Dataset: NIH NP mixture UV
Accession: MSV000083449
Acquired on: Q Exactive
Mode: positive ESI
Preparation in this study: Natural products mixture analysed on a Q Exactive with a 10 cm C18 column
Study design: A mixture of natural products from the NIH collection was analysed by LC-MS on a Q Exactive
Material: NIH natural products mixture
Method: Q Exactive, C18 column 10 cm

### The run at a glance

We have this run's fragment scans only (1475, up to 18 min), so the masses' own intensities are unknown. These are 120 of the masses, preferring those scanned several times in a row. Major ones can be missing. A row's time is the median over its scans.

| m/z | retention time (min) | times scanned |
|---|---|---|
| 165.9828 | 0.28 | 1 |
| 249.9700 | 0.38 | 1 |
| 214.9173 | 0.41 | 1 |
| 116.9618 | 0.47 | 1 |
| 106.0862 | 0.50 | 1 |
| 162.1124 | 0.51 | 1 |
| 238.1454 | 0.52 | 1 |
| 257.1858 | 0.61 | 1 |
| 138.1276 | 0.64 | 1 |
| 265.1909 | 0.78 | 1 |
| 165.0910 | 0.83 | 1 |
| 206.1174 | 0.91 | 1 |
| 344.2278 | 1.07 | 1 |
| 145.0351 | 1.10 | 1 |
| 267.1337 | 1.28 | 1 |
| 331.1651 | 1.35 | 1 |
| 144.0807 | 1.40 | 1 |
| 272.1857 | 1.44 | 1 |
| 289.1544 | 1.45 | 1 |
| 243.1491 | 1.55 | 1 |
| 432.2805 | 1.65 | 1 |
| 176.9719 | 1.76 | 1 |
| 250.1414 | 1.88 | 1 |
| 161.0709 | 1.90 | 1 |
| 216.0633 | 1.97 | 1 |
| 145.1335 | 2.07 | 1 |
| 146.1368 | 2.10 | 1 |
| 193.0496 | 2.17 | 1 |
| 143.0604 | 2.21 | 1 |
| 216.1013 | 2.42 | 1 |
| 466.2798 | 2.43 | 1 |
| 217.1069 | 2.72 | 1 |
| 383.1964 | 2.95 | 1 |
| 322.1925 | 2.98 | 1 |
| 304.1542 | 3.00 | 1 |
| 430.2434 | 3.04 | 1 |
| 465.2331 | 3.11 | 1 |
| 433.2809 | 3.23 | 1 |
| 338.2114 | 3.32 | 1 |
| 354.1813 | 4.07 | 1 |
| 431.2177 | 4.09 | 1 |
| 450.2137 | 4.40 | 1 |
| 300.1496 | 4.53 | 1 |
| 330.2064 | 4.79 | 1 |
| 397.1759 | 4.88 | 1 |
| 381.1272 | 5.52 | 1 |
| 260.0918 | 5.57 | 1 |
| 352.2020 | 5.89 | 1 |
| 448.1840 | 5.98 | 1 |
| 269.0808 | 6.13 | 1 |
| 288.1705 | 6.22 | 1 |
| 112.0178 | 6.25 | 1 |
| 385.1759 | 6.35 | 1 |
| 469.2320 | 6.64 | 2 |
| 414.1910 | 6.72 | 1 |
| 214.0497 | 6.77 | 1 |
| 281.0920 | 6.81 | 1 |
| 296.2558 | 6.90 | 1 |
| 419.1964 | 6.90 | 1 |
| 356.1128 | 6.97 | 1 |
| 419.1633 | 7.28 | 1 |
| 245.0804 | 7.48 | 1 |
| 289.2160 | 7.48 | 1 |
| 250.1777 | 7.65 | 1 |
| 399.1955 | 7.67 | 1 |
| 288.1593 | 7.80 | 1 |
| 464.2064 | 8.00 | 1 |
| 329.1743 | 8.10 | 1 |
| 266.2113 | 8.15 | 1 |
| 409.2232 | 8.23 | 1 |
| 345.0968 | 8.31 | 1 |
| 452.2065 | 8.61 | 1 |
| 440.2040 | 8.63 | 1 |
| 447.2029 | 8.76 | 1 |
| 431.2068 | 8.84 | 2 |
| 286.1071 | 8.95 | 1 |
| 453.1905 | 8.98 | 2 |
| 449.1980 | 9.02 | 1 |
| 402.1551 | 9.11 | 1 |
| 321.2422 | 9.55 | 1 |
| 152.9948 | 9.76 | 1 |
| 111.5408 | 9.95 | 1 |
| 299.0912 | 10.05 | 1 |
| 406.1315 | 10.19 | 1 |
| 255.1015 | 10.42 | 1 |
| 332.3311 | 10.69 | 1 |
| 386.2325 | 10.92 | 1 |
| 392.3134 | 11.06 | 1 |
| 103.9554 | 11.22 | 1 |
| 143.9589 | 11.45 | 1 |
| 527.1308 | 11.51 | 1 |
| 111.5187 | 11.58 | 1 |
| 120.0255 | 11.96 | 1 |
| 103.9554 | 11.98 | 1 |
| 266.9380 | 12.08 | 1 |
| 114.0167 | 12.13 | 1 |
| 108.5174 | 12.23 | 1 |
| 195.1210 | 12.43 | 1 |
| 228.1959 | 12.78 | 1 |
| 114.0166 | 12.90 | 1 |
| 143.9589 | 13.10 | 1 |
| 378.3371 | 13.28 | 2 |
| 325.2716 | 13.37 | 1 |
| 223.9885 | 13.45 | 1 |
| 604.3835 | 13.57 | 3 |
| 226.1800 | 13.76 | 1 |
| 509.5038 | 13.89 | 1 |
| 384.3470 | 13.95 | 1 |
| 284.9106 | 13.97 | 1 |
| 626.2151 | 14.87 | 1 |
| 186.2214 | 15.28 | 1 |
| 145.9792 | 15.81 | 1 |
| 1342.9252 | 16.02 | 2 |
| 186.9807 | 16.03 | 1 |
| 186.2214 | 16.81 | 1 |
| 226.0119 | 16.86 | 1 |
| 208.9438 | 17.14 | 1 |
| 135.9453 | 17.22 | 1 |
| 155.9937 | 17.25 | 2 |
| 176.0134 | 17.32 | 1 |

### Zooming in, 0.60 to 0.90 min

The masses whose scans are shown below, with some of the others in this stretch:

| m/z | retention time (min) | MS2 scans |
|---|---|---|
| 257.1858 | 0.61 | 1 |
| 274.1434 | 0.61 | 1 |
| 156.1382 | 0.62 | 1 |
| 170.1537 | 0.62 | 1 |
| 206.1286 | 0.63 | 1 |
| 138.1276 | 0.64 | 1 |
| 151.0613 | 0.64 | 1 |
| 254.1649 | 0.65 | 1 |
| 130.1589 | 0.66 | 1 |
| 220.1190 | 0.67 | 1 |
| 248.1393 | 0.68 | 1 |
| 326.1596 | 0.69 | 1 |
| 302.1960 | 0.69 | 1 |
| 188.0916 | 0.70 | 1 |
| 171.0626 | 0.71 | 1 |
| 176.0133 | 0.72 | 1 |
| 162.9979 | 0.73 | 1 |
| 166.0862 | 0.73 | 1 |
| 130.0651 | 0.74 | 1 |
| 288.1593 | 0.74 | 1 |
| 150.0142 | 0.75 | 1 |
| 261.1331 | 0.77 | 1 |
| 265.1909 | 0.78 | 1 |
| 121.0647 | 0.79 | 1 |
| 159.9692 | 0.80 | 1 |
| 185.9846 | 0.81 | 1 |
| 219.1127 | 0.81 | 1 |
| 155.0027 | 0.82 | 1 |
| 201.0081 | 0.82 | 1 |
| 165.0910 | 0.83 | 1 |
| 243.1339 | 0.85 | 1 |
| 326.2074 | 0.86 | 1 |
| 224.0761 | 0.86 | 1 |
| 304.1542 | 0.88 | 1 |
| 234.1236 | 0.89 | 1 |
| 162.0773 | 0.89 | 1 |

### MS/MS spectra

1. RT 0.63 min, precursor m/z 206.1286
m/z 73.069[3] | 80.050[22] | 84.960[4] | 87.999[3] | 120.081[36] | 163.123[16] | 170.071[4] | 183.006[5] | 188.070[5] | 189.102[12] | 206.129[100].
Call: C11H16N3O+; most likely C11H15N3O as [M+H]+. No structure assigned. (p = 0.87).
Candidates for C11H15N3O [M+H]+, with the chance of each:
4-piperazin-1-ylbenzamide, NC(=O)c1ccc(N2CCNCC2)cc1: 0.16
4-phenylpiperazine-1-carboxamide, NC(=O)N1CCN(c2ccccc2)CC1: 0.12
5-methyl-1-(3-methylphenyl)-1,2,4-triazinan-3-one, Cc1cccc(N2CC(C)NC(=O)N2)c1: 0.08
other: 0.64

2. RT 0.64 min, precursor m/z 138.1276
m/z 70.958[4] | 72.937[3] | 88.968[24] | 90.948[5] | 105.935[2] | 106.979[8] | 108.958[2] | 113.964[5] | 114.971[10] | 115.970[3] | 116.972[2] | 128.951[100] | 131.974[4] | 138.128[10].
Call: Composition C9H16N+; not identified further. Another ion of the same compound would help confirm this. Some main peaks are unassigned, so the spectrum may be mixed.

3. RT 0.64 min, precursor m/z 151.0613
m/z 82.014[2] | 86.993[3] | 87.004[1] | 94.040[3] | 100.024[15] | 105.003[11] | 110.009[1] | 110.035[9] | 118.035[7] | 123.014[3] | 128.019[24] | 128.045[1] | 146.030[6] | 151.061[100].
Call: Best ion formula, uncertain: C6H7N4O+. This spectrum alone may not be enough to confirm it.

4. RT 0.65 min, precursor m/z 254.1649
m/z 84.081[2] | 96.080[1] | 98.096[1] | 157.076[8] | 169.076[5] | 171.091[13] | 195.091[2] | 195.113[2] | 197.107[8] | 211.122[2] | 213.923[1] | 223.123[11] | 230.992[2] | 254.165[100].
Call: Level 3: C16H19N3 | [M+H]+ | Anabasamine or isomer | CN1CCCCC1c1ccc(-c2cccnc2)nc1. (Organoheterocyclic compounds / Pyridines and derivatives)

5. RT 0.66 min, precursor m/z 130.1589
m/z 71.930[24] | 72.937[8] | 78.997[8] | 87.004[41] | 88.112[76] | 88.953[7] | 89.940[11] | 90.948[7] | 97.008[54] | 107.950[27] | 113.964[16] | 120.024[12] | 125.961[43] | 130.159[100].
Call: Composition C8H20N+; not identified further. Some main peaks are unassigned, so the spectrum may be mixed.

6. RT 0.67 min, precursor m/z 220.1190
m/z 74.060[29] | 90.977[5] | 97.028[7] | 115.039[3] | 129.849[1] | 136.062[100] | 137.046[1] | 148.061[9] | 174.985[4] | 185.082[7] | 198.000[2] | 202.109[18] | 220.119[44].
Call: Likely Zeatin, CC(=CCNc1nc[nH]c2ncnc1-2)CO (C10H13N5O, [M+H]+). (p = 0.90). Class: Imidazopyrimidines.
Candidates for C10H13N5O [M+H]+, with the chance of each:
Zeatin, CC(=CCNc1nc[nH]c2ncnc1-2)CO: 0.90
other: 0.10

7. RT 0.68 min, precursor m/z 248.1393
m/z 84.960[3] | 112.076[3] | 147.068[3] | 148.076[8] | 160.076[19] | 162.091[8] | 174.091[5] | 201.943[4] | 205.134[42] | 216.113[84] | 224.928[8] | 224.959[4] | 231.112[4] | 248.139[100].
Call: Fragment formulas: 216.113 C12H14N3O+, 205.134 C12H17N2O+, 160.076 C10H10NO+. Tentatively Parbendazole, CCCCc1ccc2nc(NC(=O)OC)[nH]c2c1 (C13H17N3O2, [M+H]+). (p = 0.51).
Candidates for C13H17N3O2 [M+H]+, with the chance of each:
Parbendazole, CCCCc1ccc2nc(NC(=O)OC)[nH]c2c1: 0.51
COC(=N)N1CC2CC(C1)c1cccc(=O)n1C2 (in silico): 0.05
other: 0.44

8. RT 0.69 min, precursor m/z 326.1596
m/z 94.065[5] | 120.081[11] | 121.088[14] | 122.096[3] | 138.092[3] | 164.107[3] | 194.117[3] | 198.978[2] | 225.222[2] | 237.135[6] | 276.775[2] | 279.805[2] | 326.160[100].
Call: Tentatively Monocrotaline, CC1C(=O)OC2CCN3CC=C(COC(=O)C(C)(O)C1(C)O)C23 or a related isomer (C16H23NO6, [M+H]+). (p = 0.53). Class: Pyrrolizines.
Candidates for C16H23NO6 [M+H]+, with the chance of each:
Monocrotaline, CC1C(=O)OC2CCN3CC=C(COC(=O)C(C)(O)C1(C)O)C23: 0.30
CC1C(=O)OCC2=CCN3CCC(OC(=O)C(C)(O)C1(C)O)C23: 0.06
other: 0.64

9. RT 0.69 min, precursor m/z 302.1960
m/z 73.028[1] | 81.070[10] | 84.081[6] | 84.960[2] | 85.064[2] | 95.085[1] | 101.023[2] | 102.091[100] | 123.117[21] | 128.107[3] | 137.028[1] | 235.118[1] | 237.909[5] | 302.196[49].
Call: Tentatively CC1(C)CC(OC(=O)CCC(=O)O)CC(C)(C)N1CCO (C15H27NO5, [M+H]+). (p = 0.64).
Candidates for C15H27NO5 [M+H]+, with the chance of each:
CC1(C)CC(OC(=O)CCC(=O)O)CC(C)(C)N1CCO: 0.64
CC1(C)CC(O)CC(C)(C)N1CCOC(=O)CCC(=O)O: 0.05
CCON1C(C)(C)CC(OC(=O)CCC(=O)O)CC1(C)C: 0.04
CC(O)N1C(C)(C)CC(OC(=O)CCC(=O)O)CC1(C)C: 0.03
other: 0.24

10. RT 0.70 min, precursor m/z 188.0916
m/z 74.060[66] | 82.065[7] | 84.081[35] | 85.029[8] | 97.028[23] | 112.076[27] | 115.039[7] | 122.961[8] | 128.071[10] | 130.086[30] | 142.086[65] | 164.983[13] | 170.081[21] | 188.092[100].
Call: Assigned product ions: 142.086 C7H12NO2+, 84.081 C5H10N+, 74.060 C3H8NO+. Composition C8H14NO4+; not identified further. (p = 0.98)

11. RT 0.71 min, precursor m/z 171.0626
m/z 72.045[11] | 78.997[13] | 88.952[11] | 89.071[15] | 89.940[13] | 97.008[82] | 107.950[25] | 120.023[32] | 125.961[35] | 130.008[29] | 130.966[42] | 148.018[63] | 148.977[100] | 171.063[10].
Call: Best ion formula, uncertain: C6H12NaO4+. This spectrum alone may not be enough to confirm it. Some main peaks are unassigned, so the spectrum may be mixed.

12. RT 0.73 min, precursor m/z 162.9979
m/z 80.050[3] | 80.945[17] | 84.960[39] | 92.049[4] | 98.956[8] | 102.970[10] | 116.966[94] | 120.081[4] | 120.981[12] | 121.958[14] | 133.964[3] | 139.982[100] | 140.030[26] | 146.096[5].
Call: Likely inorganic or metal-containing ion. (p = 0.80)

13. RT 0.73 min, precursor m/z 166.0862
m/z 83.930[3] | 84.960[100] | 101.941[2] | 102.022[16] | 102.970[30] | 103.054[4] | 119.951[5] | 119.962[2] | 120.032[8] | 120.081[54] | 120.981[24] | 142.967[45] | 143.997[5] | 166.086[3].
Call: Assigned ions: 120.081 C8H10N+, 103.054 C8H7+. Composition C9H12NO2+; not identified further. Some main peaks are unassigned, so the spectrum may be mixed.

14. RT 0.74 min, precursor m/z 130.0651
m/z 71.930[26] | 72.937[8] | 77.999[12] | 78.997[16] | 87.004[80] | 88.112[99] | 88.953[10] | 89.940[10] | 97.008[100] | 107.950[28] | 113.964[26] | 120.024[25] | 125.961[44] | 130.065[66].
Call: Best ion formula, uncertain: C9H8N+. This spectrum alone may not be enough to confirm it. Some main peaks are unassigned, so the spectrum may be mixed.

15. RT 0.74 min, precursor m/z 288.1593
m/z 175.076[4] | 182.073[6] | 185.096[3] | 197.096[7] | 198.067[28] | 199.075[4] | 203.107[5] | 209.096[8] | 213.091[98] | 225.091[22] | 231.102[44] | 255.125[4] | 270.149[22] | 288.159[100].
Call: Assigned ions: 231.102 C14H15O3+, 225.091 C15H13O2+, 213.091 C14H13O2+. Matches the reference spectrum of galanthamine. Formula C17H21NO3, ion [M+H]+, structure c12c3ccc(OC)c1OC1CC(O)C=CC21CCN(C)C3. Regioisomers cannot be ruled out by MS2.

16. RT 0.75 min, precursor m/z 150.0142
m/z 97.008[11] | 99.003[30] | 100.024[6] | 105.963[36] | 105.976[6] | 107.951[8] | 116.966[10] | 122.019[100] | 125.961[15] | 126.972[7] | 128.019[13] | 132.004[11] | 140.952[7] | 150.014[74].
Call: Likely inorganic or metal-containing ion. (p = 0.80)

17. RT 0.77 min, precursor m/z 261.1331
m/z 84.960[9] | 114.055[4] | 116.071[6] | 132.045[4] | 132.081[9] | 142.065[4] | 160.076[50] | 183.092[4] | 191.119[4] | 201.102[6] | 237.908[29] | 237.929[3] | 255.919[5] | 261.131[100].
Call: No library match. Formula: undetermined.

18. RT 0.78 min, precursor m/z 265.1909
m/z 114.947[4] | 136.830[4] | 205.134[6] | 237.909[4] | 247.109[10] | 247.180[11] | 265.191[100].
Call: Composition C15H25N2O2+; not identified further.

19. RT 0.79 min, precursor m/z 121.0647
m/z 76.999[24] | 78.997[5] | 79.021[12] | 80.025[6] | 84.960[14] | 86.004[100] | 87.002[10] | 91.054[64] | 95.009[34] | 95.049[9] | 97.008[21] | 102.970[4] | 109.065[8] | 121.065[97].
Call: Best ion formula, uncertain: C8H9O+. Some main peaks are unassigned, so the spectrum may be mixed.

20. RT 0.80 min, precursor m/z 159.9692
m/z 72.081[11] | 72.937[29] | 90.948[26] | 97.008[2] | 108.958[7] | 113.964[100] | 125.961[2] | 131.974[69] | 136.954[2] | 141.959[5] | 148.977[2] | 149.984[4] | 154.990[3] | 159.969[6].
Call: Likely inorganic or metal-containing ion. (p = 0.80)

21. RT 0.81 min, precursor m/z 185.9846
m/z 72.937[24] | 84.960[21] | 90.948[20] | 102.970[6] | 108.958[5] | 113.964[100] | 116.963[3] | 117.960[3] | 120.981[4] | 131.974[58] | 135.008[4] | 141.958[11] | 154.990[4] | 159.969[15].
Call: Likely inorganic or metal-containing ion. (p = 0.80)

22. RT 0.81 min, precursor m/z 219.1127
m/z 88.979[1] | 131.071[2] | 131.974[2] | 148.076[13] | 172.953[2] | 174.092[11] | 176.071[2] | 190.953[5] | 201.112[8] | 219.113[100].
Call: C12H15N2O2+; most likely C12H14N2O2 as [M+H]+. No structure assigned. (p = 0.83).
Candidates for C12H14N2O2 [M+H]+, with the chance of each:
O=C1CNCC2c3cc(O)ccc3CCN12 (in silico): 0.06
Phenylpiracetam, NC(=O)CN1CC(c2ccccc2)CC1=O: 0.04
other: 0.90

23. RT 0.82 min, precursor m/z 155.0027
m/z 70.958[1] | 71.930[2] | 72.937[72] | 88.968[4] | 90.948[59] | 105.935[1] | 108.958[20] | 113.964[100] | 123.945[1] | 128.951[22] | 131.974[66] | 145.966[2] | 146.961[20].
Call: Likely inorganic or metal-containing ion. (p = 0.80)

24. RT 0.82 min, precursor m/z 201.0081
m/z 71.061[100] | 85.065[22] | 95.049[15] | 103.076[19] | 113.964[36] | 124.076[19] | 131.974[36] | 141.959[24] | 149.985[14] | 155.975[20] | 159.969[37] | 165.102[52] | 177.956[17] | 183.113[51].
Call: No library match. Formula: undetermined.

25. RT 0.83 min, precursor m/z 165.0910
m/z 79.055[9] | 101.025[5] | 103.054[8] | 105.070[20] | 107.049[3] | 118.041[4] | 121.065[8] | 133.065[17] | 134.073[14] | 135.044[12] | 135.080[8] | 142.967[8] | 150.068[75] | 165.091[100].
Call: Composition C10H13O2+; not identified further. (p = 1.00).
Candidates, with the chance of each:
1-(3,4-dimethoxyphenyl)ethanol, COc1ccc(C(C)O)cc1OC as [M+H-H2O]+: 0.26
3,4-Dimethoxystyrene, C=Cc1ccc(OC)c(OC)c1 as [M+H]+: 0.04
3,4-Dimethoxyphenethyl alcohol, COc1ccc(CCO)cc1OC as [M+H-H2O]+: 0.04
other: 0.66

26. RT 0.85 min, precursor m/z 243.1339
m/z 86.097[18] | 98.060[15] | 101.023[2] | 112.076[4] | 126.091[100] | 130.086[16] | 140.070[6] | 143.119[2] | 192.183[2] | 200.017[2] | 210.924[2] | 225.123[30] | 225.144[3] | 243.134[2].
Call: C11H19N2O4+; most likely C11H18N2O4 as [M+H]+. No structure assigned. (p = 0.91).
Candidates for C11H18N2O4 [M+H]+, with the chance of each:
4-oxo-4-[3-(2-oxopyrrolidin-1-yl)propylamino]butanoic acid, O=C(O)CCC(=O)NCCCN1CCCC1=O (in silico): 0.21
other: 0.79

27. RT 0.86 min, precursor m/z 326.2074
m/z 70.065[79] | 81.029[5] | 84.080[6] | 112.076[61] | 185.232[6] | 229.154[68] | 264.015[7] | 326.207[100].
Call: Fragments: 229.154 C11H21N2O3+, 70.065 C4H8N+. C16H28N3O4+; most likely C16H27N3O4 as [M+H]+. No structure assigned. (p = 0.88).
Candidates for C16H27N3O4 [M+H]+, with the chance of each:
CC(C)C(NC(=O)C1CCN(C(=O)C2CCCN2)CC1)C(=O)O: 0.42
Pro-Pro-Leu, CC(C)CC(NC(=O)C1CCCN1C(=O)C1CCCN1)C(=O)O: 0.06
Pro-Pro-Ile, CCC(C)C(NC(=O)C1CCCN1C(=O)C1CCCN1)C(=O)O: 0.06
CC(C)C1OC(=O)C2CCCN2C(=O)C(CCCCN)NC1=O (in silico): 0.03
other: 0.43

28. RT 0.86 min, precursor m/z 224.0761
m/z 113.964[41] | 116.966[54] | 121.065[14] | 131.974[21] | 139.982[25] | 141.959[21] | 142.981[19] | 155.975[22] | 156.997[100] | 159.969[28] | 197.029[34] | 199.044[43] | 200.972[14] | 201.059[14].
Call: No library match. Formula: undetermined.

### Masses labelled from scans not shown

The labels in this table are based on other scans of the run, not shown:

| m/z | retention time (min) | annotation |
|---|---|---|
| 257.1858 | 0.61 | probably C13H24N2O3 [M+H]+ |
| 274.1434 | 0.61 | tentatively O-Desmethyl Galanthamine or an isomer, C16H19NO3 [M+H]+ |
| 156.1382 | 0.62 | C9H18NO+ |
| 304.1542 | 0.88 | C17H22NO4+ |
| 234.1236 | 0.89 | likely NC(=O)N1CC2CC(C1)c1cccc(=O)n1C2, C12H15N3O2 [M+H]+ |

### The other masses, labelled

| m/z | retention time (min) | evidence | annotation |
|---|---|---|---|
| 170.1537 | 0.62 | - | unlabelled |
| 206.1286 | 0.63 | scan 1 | probably C11H15N3O [M+H]+ |
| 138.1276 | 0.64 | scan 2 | probably C9H16N+ (the spectrum may be mixed) |
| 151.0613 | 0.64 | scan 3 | tentatively C6H7N4O+ |
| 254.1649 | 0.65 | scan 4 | tentatively Anabasamine or an isomer, C16H19N3 [M+H]+ |
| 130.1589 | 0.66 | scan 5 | probably C8H20N+ (the spectrum may be mixed) |
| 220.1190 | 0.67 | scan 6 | likely Zeatin, C10H13N5O [M+H]+ |
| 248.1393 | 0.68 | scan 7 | tentatively Parbendazole, C13H17N3O2 [M+H]+ |
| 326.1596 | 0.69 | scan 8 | tentatively Monocrotaline or an isomer, C16H23NO6 [M+H]+ |
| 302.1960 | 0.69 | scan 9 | tentatively CC1(C)CC(OC(=O)CCC(=O)O)CC(C)(C)N1CCO, C15H27NO5 [M+H]+, usually a lab contaminant |
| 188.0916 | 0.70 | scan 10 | C8H14NO4+ |
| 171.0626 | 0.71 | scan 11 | tentatively C6H12NaO4+ (the spectrum may be mixed) |
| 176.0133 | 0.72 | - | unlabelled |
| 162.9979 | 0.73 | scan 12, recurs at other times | probably an inorganic or metal-containing ion (perhaps background, or a peak's tail) |
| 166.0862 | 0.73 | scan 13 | probably C9H12NO2+ (the spectrum may be mixed) |
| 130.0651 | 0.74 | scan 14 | tentatively C9H8N+ (the spectrum may be mixed) |
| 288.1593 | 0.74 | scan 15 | putatively galanthamine, C17H21NO3 [M+H]+ |
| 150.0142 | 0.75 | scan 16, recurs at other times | probably an inorganic or metal-containing ion (perhaps background, or a peak's tail) |
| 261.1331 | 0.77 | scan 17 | unlabelled |
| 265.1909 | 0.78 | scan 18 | probably C15H25N2O2+ |
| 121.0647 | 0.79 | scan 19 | tentatively C8H9O+ (the spectrum may be mixed) |
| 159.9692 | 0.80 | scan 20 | probably an inorganic or metal-containing ion |
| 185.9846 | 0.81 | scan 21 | probably an inorganic or metal-containing ion |
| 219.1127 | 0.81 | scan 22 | probably C12H14N2O2 [M+H]+ |
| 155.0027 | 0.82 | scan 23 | probably an inorganic or metal-containing ion |
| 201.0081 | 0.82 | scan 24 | unlabelled |
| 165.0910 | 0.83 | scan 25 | C10H13O2+ |
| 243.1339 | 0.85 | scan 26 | probably C11H18N2O4 [M+H]+ |
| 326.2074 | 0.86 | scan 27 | probably C16H27N3O4 [M+H]+ |
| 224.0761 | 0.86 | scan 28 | unlabelled |
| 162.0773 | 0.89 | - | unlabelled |